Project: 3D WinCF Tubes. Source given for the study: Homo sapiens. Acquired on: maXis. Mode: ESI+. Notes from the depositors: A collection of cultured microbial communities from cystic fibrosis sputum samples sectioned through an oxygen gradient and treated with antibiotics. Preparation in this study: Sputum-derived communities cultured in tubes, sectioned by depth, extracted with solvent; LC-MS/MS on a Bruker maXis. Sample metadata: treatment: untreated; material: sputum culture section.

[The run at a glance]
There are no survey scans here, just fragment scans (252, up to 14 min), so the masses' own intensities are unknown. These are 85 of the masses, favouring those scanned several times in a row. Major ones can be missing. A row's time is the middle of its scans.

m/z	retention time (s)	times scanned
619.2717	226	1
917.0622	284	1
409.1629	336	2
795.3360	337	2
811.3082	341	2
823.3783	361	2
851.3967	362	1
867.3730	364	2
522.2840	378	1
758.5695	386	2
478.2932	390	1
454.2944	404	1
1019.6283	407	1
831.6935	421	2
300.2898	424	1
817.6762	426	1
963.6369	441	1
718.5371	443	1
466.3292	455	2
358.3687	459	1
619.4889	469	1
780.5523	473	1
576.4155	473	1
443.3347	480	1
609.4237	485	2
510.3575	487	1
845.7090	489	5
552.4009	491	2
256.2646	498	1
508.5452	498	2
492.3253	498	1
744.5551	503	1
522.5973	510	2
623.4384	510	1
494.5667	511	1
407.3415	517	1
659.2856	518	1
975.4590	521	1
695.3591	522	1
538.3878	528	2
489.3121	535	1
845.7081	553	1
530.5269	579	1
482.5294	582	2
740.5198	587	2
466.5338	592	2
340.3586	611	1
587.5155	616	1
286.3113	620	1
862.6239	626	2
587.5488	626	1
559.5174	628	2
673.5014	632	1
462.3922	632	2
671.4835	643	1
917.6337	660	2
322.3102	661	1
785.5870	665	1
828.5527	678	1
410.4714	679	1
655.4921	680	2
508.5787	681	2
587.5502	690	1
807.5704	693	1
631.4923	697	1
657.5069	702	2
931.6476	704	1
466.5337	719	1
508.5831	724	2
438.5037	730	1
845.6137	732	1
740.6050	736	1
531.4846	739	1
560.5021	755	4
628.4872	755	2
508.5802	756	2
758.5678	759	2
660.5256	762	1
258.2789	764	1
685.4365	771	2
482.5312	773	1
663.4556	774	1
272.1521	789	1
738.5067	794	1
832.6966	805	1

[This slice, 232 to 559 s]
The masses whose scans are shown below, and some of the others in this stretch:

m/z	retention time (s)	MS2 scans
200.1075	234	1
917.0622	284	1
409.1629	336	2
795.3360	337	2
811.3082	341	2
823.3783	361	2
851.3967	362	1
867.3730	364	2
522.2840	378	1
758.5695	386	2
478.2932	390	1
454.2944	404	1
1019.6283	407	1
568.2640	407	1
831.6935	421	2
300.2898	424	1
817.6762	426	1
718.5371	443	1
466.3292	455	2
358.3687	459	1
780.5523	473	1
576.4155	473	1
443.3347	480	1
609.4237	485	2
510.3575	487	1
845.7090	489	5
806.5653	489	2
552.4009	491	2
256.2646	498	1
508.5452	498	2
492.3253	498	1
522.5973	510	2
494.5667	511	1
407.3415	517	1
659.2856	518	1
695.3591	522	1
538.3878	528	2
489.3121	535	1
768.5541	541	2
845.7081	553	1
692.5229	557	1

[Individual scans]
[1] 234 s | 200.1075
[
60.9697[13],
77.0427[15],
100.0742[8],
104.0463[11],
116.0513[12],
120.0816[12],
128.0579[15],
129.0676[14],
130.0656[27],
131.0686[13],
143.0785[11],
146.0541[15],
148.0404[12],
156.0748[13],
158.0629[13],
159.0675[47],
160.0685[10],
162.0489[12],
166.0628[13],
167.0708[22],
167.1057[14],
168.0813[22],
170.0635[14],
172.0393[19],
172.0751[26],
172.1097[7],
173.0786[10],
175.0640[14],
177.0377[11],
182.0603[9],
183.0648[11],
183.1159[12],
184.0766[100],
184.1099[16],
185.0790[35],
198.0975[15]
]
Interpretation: Neutral losses: C2H4 to 172.0751, CH4O to 168.0813. By mass alone: 130.0656 C9H8N+. No formula scored well. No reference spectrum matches.

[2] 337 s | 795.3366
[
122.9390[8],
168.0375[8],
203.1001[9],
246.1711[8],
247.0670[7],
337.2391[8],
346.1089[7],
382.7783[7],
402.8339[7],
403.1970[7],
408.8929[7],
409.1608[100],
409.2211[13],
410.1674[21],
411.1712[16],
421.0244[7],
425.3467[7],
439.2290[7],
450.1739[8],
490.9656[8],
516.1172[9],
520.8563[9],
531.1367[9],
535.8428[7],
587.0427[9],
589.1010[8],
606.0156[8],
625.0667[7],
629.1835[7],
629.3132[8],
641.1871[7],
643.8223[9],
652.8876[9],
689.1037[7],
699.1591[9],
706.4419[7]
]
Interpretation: Best ion formula, uncertain: C44H52NaO12+. This ion alone may not settle the call.
Peak formulas, by exact mass: 629.3132: C38H45O8+ | 531.1367: C31H24NaO7+ | 403.1970: C19H31O9+ | 337.2391: C20H33O4+ | 247.0670: C6H15O10+

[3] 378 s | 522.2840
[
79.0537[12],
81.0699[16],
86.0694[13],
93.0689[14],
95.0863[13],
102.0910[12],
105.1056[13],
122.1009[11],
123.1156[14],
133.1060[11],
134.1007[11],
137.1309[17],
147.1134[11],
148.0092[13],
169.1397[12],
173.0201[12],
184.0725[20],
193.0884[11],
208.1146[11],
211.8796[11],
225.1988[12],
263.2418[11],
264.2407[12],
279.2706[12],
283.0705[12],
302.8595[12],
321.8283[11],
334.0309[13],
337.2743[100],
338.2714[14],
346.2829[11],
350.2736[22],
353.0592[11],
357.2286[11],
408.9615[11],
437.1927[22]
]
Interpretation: Best ion formula, uncertain: C24H45NO9P+.
Peak formulas, by exact mass: 437.1927: C19H34O9P+ (loss of C5H11N) | 337.2743: C21H37O3+ | 283.0705: C13H16O5P+ | 184.0725: C5H15NO4P+ | 173.0201: C3H10O6P+ | 137.1309: C10H17+ | 123.1156: C9H15+ | 102.0910: C5H12NO+ | 95.0863: C7H11+ | 93.0689: C7H9+ | 81.0699: C6H9+ | 79.0537: C6H7+

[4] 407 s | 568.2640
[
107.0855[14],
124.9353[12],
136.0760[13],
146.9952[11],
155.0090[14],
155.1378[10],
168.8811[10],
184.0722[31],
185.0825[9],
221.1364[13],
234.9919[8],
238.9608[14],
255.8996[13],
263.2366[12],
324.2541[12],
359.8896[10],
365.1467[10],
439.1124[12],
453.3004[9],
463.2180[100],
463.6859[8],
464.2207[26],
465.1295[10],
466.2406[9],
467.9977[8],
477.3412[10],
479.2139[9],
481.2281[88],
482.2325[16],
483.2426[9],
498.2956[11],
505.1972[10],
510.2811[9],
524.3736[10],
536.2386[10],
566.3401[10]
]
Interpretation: By mass alone: 136.0760 C8H10NO+, 107.0855 C8H11+. No formula scored well. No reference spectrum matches.

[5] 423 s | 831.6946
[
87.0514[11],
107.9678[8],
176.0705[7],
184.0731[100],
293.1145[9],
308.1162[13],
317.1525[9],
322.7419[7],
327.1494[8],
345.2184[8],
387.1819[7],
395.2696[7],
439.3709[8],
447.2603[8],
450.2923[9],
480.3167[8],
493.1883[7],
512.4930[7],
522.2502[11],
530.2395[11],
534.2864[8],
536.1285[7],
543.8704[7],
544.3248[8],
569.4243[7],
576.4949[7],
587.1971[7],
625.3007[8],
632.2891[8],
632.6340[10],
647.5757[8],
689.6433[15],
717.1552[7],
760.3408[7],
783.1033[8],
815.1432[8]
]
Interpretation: Probably SM 42:0;O4, C47H97N2O8P, as [M+H-H2O]+.
Peak formulas, by exact mass: 632.6340: C42H82NO2+ | 569.4243: C28H62N2O7P+ | 184.0731: C5H15NO4P+ | 176.0705: C10H10NO2+

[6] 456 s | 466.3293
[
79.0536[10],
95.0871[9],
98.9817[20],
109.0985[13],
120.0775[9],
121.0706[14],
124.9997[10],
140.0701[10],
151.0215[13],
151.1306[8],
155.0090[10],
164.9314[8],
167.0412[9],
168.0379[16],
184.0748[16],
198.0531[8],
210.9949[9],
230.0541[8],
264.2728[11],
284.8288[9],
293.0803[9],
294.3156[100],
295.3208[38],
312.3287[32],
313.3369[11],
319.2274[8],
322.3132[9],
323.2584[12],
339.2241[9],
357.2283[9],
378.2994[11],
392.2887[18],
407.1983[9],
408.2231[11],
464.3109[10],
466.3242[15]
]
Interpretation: Probably LPE O-18:1, C23H48NO6P, as [M+H]+.
Peak formulas, by exact mass: 466.3242: C23H49NO6P+ (precursor) | 392.2887: C20H43NO4P+ (loss of C3H6O2) | 378.2994: C23H40NO3+ | 323.2584: C20H35O3+ | 319.2274: C20H31O3+ | 294.3156: C20H40N+ | 155.0090: C3H8O5P+ | 140.0701: C7H10NO2+ | 124.9997: C2H6O4P+ | 79.0536: C6H7+

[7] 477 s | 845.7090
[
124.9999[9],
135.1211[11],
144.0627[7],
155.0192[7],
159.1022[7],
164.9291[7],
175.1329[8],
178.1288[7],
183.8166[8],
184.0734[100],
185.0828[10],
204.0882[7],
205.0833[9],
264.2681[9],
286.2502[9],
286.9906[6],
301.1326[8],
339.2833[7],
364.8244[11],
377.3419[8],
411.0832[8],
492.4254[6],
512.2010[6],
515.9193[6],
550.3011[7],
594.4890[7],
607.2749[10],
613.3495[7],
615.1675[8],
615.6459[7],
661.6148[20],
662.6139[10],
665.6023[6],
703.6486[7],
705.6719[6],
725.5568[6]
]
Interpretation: Probably PC O-40:2, C48H94NO7P, as [M+NH4]+.
Peak formulas, by exact mass: 662.6139: C39H85NO4P+ | 661.6148: C43H81O4+ | 615.6459: C43H83O+ | 594.4890: C32H69NO6P+ | 377.3419: C25H45O2+ | 286.2502: C20H32N+ | 264.2681: C18H34N+ | 175.1329: C9H19O3+ | 159.1022: C8H15O3+ | 124.9999: C2H6O4P+

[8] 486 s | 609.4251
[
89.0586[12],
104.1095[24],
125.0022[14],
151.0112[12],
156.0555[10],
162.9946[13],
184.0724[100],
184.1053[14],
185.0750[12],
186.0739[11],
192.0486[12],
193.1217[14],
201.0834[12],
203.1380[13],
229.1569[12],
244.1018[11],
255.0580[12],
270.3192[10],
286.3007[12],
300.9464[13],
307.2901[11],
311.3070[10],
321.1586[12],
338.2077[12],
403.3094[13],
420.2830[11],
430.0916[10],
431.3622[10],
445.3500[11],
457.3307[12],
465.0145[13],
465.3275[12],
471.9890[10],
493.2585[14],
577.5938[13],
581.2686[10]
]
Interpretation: Tentatively the lipid PC 22:1 (C30H58NO8P, [M+NH4]+).
Peak formulas, by exact mass: 420.2830: C21H43NO5P+ | 403.3094: C21H44N2O3P+ | 338.2077: C15H33NO5P+ | 311.3070: C19H39N2O+ | 229.1569: C16H21O+ | 203.1380: C9H19N2O3+ | 193.1217: C12H17O2+ | 186.0739: C8H12NO4+ | 184.0724: C5H15NO4P+

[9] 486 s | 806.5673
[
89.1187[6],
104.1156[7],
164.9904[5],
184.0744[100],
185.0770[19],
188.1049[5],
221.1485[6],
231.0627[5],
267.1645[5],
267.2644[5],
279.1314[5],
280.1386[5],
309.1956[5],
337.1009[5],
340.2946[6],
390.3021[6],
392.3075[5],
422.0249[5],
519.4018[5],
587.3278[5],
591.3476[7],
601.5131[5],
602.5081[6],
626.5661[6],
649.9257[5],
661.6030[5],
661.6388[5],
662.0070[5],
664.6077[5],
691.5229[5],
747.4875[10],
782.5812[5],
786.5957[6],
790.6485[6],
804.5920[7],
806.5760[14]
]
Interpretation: Ion C46H81NO8P+, likely [M+H]+ of C46H80NO8P; structure open. Class: Glycerophospholipids.
Peak formulas, by exact mass: 806.5760: C46H81NO8P+ (precursor) | 747.4875: C43H72O8P+ (loss of C3H9N) | 591.3476: C33H52O7P+ | 519.4018: C32H55O5+ | 188.1049: C12H14NO+

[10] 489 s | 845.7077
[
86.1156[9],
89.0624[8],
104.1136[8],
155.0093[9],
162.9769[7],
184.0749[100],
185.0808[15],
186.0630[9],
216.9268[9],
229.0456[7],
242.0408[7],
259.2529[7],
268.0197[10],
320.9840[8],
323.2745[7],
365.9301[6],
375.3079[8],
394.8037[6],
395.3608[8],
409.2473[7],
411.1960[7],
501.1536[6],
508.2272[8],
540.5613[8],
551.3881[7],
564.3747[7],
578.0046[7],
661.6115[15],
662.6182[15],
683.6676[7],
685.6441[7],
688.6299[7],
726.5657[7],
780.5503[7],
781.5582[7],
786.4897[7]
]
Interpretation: Tentatively the lipid PC O-40:2 (C48H94NO7P, [M+NH4]+).
Peak formulas, by exact mass: 395.3608: C24H47N2O2+ | 323.2745: C24H35+ | 242.0408: C6H13NO7P+ | 184.0749: C12H10NO+

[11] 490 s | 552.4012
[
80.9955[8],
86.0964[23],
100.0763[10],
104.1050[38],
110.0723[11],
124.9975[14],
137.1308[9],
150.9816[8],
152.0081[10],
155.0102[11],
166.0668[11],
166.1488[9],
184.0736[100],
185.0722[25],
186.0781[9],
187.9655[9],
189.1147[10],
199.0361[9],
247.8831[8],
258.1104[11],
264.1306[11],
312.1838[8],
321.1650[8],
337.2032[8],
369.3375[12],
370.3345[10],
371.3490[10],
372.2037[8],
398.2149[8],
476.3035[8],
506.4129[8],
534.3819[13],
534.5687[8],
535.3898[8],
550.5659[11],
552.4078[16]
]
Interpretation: Probably LPC 20:0, C28H58NO7P, as [M+H]+.
Peak formulas, by exact mass: 371.3490: C23H47O3+ | 199.0361: C5H12O6P+ | 155.0102: C3H8O5P+ | 137.1308: C10H17+ | 100.0763: C5H10NO+ | 86.0964: C5H12N+ | 80.9955: C4HO2+

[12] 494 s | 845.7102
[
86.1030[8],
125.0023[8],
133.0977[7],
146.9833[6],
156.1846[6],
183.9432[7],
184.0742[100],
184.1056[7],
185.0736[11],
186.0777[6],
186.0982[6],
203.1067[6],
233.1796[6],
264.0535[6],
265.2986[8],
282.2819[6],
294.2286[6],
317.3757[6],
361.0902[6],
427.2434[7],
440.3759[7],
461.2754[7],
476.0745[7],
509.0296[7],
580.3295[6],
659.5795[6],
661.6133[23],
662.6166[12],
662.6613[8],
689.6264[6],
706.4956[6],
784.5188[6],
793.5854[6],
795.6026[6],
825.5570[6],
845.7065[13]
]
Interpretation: Probably PC O-40:2, C48H94NO7P, as [M+NH4]+.
Peak formulas, by exact mass: 845.7065: C48H98N2O7P+ (precursor) | 662.6613: C47H84N+ | 661.6133: C43H81O4+ | 203.1067: C13H15O2+ | 146.9833: C4H4O4P+ | 133.0977: C5H13N2O2+

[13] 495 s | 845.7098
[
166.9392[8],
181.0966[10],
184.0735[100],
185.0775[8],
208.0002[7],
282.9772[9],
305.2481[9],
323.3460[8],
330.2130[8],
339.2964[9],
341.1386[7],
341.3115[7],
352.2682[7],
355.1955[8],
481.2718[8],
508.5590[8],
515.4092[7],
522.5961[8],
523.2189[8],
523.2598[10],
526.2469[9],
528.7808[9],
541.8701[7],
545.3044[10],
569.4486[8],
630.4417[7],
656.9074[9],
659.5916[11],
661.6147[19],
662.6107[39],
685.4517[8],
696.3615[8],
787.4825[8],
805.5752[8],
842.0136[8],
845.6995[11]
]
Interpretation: Probably PC O-40:2, C48H94NO7P, as [M+NH4]+.
Peak formulas, by exact mass: 845.6995: C48H98N2O7P+ (precursor) | 661.6147: C43H81O4+ | 522.5961: C36H76N+ | 355.1955: C14H32N2O6P+ | 339.2964: C20H39N2O2+ | 305.2481: C20H33O2+ | 208.0002: C5H7NO6P+

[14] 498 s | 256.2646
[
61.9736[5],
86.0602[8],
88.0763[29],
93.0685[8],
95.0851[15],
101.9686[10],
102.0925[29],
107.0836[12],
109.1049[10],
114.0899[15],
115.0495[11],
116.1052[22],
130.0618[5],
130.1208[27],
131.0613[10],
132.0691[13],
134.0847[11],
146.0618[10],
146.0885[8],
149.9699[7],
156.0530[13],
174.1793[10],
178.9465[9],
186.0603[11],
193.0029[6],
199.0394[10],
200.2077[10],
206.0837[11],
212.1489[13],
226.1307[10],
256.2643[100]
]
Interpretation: Best ion formula, uncertain: C16H34NO+.

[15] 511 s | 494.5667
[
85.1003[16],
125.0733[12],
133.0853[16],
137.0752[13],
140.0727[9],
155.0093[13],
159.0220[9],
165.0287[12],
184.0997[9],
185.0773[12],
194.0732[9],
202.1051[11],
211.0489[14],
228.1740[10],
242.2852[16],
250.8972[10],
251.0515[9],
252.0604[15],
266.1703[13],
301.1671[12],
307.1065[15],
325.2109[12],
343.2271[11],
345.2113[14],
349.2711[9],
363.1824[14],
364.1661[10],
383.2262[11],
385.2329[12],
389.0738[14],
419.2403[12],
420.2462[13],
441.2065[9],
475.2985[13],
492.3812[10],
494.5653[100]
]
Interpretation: Best ion formula, uncertain: C34H72N+. Some main peaks are unassigned, so the spectrum may be mixed.

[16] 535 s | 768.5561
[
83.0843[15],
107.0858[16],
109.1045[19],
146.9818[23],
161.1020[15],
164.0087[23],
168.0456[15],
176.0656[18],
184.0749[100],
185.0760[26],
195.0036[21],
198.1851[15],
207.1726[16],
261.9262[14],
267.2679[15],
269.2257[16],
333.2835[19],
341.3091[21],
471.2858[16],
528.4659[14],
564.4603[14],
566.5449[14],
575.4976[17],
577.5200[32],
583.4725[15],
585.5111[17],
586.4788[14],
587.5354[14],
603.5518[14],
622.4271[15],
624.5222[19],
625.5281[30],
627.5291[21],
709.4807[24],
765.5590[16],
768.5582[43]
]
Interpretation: Best ion formula, uncertain: C43H79NO8P+. Class: Glycerophospholipids.
Peak formulas, by exact mass: 768.5582: C43H79NO8P+ (precursor) | 709.4807: C40H70O8P+ (loss of C3H9N) | 627.5291: C41H71O4+ | 625.5281: C38H74O4P+ | 587.5354: C39H71O3+ | 586.4788: C37H64NO4+ | 564.4603: C34H62NO5+ | 471.2858: C25H44O6P+ | 269.2257: C20H29+ | 267.2679: C18H35O+ | 207.1726: C14H23O+ | 198.1851: C12H24NO+ | 195.0036: C5H8O6P+ | 184.0749: C12H10NO+ | 164.0087: C4H7NO4P+ | 107.0858: C8H11+ | 83.0843: C6H11+

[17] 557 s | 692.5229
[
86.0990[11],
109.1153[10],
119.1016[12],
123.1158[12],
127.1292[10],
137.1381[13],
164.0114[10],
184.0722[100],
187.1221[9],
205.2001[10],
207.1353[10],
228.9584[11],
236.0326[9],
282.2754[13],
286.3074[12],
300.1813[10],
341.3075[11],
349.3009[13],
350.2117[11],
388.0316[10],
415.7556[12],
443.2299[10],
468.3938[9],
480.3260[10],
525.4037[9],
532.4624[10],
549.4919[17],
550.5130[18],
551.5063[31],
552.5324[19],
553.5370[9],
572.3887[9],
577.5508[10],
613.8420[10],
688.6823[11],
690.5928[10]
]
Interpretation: Best ion formula, uncertain: C37H75NO8P+. Class: Glycerophospholipids.
Peak formulas, by exact mass: 552.5324: C35H70NO3+ | 551.5063: C35H67O4+ | 300.1813: C15H26NO5+ | 286.3074: C18H40NO+ | 184.0722: C5H15NO4P+ | 123.1158: C9H15+

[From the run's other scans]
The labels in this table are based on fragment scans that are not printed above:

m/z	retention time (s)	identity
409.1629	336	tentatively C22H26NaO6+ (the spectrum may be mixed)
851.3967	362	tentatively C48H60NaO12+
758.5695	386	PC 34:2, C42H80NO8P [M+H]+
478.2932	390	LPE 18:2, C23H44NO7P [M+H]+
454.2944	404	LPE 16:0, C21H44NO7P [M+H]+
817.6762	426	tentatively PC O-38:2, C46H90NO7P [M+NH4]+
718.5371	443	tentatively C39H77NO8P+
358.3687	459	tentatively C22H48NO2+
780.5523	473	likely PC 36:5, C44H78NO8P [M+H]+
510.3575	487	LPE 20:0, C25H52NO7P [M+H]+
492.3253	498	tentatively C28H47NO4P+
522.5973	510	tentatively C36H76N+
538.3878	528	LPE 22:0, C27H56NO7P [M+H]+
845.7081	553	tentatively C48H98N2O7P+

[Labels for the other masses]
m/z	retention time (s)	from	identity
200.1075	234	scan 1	unknown
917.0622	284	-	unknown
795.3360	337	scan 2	tentatively C44H52NaO12+
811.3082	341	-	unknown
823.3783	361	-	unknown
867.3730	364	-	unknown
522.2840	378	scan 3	tentatively C24H45NO9P+
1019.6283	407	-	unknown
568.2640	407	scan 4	unknown
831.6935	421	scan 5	likely SM 42:0;O4, C47H97N2O8P [M+H-H2O]+
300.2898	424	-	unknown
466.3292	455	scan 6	likely LPE O-18:1, C23H48NO6P [M+H]+
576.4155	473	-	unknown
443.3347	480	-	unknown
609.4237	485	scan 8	tentatively PC 22:1, C30H58NO8P [M+NH4]+
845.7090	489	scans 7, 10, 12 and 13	likely PC O-40:2, C48H94NO7P [M+NH4]+
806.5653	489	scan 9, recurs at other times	probably C46H80NO8P [M+H]+ (perhaps background, or a peak's tail)
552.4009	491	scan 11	likely LPC 20:0, C28H58NO7P [M+H]+
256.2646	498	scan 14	tentatively C16H34NO+
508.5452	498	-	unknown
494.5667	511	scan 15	tentatively C34H72N+ (the spectrum may be mixed)
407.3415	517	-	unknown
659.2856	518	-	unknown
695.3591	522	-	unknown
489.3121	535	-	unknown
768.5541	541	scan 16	tentatively C43H79NO8P+
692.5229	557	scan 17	tentatively C37H75NO8P+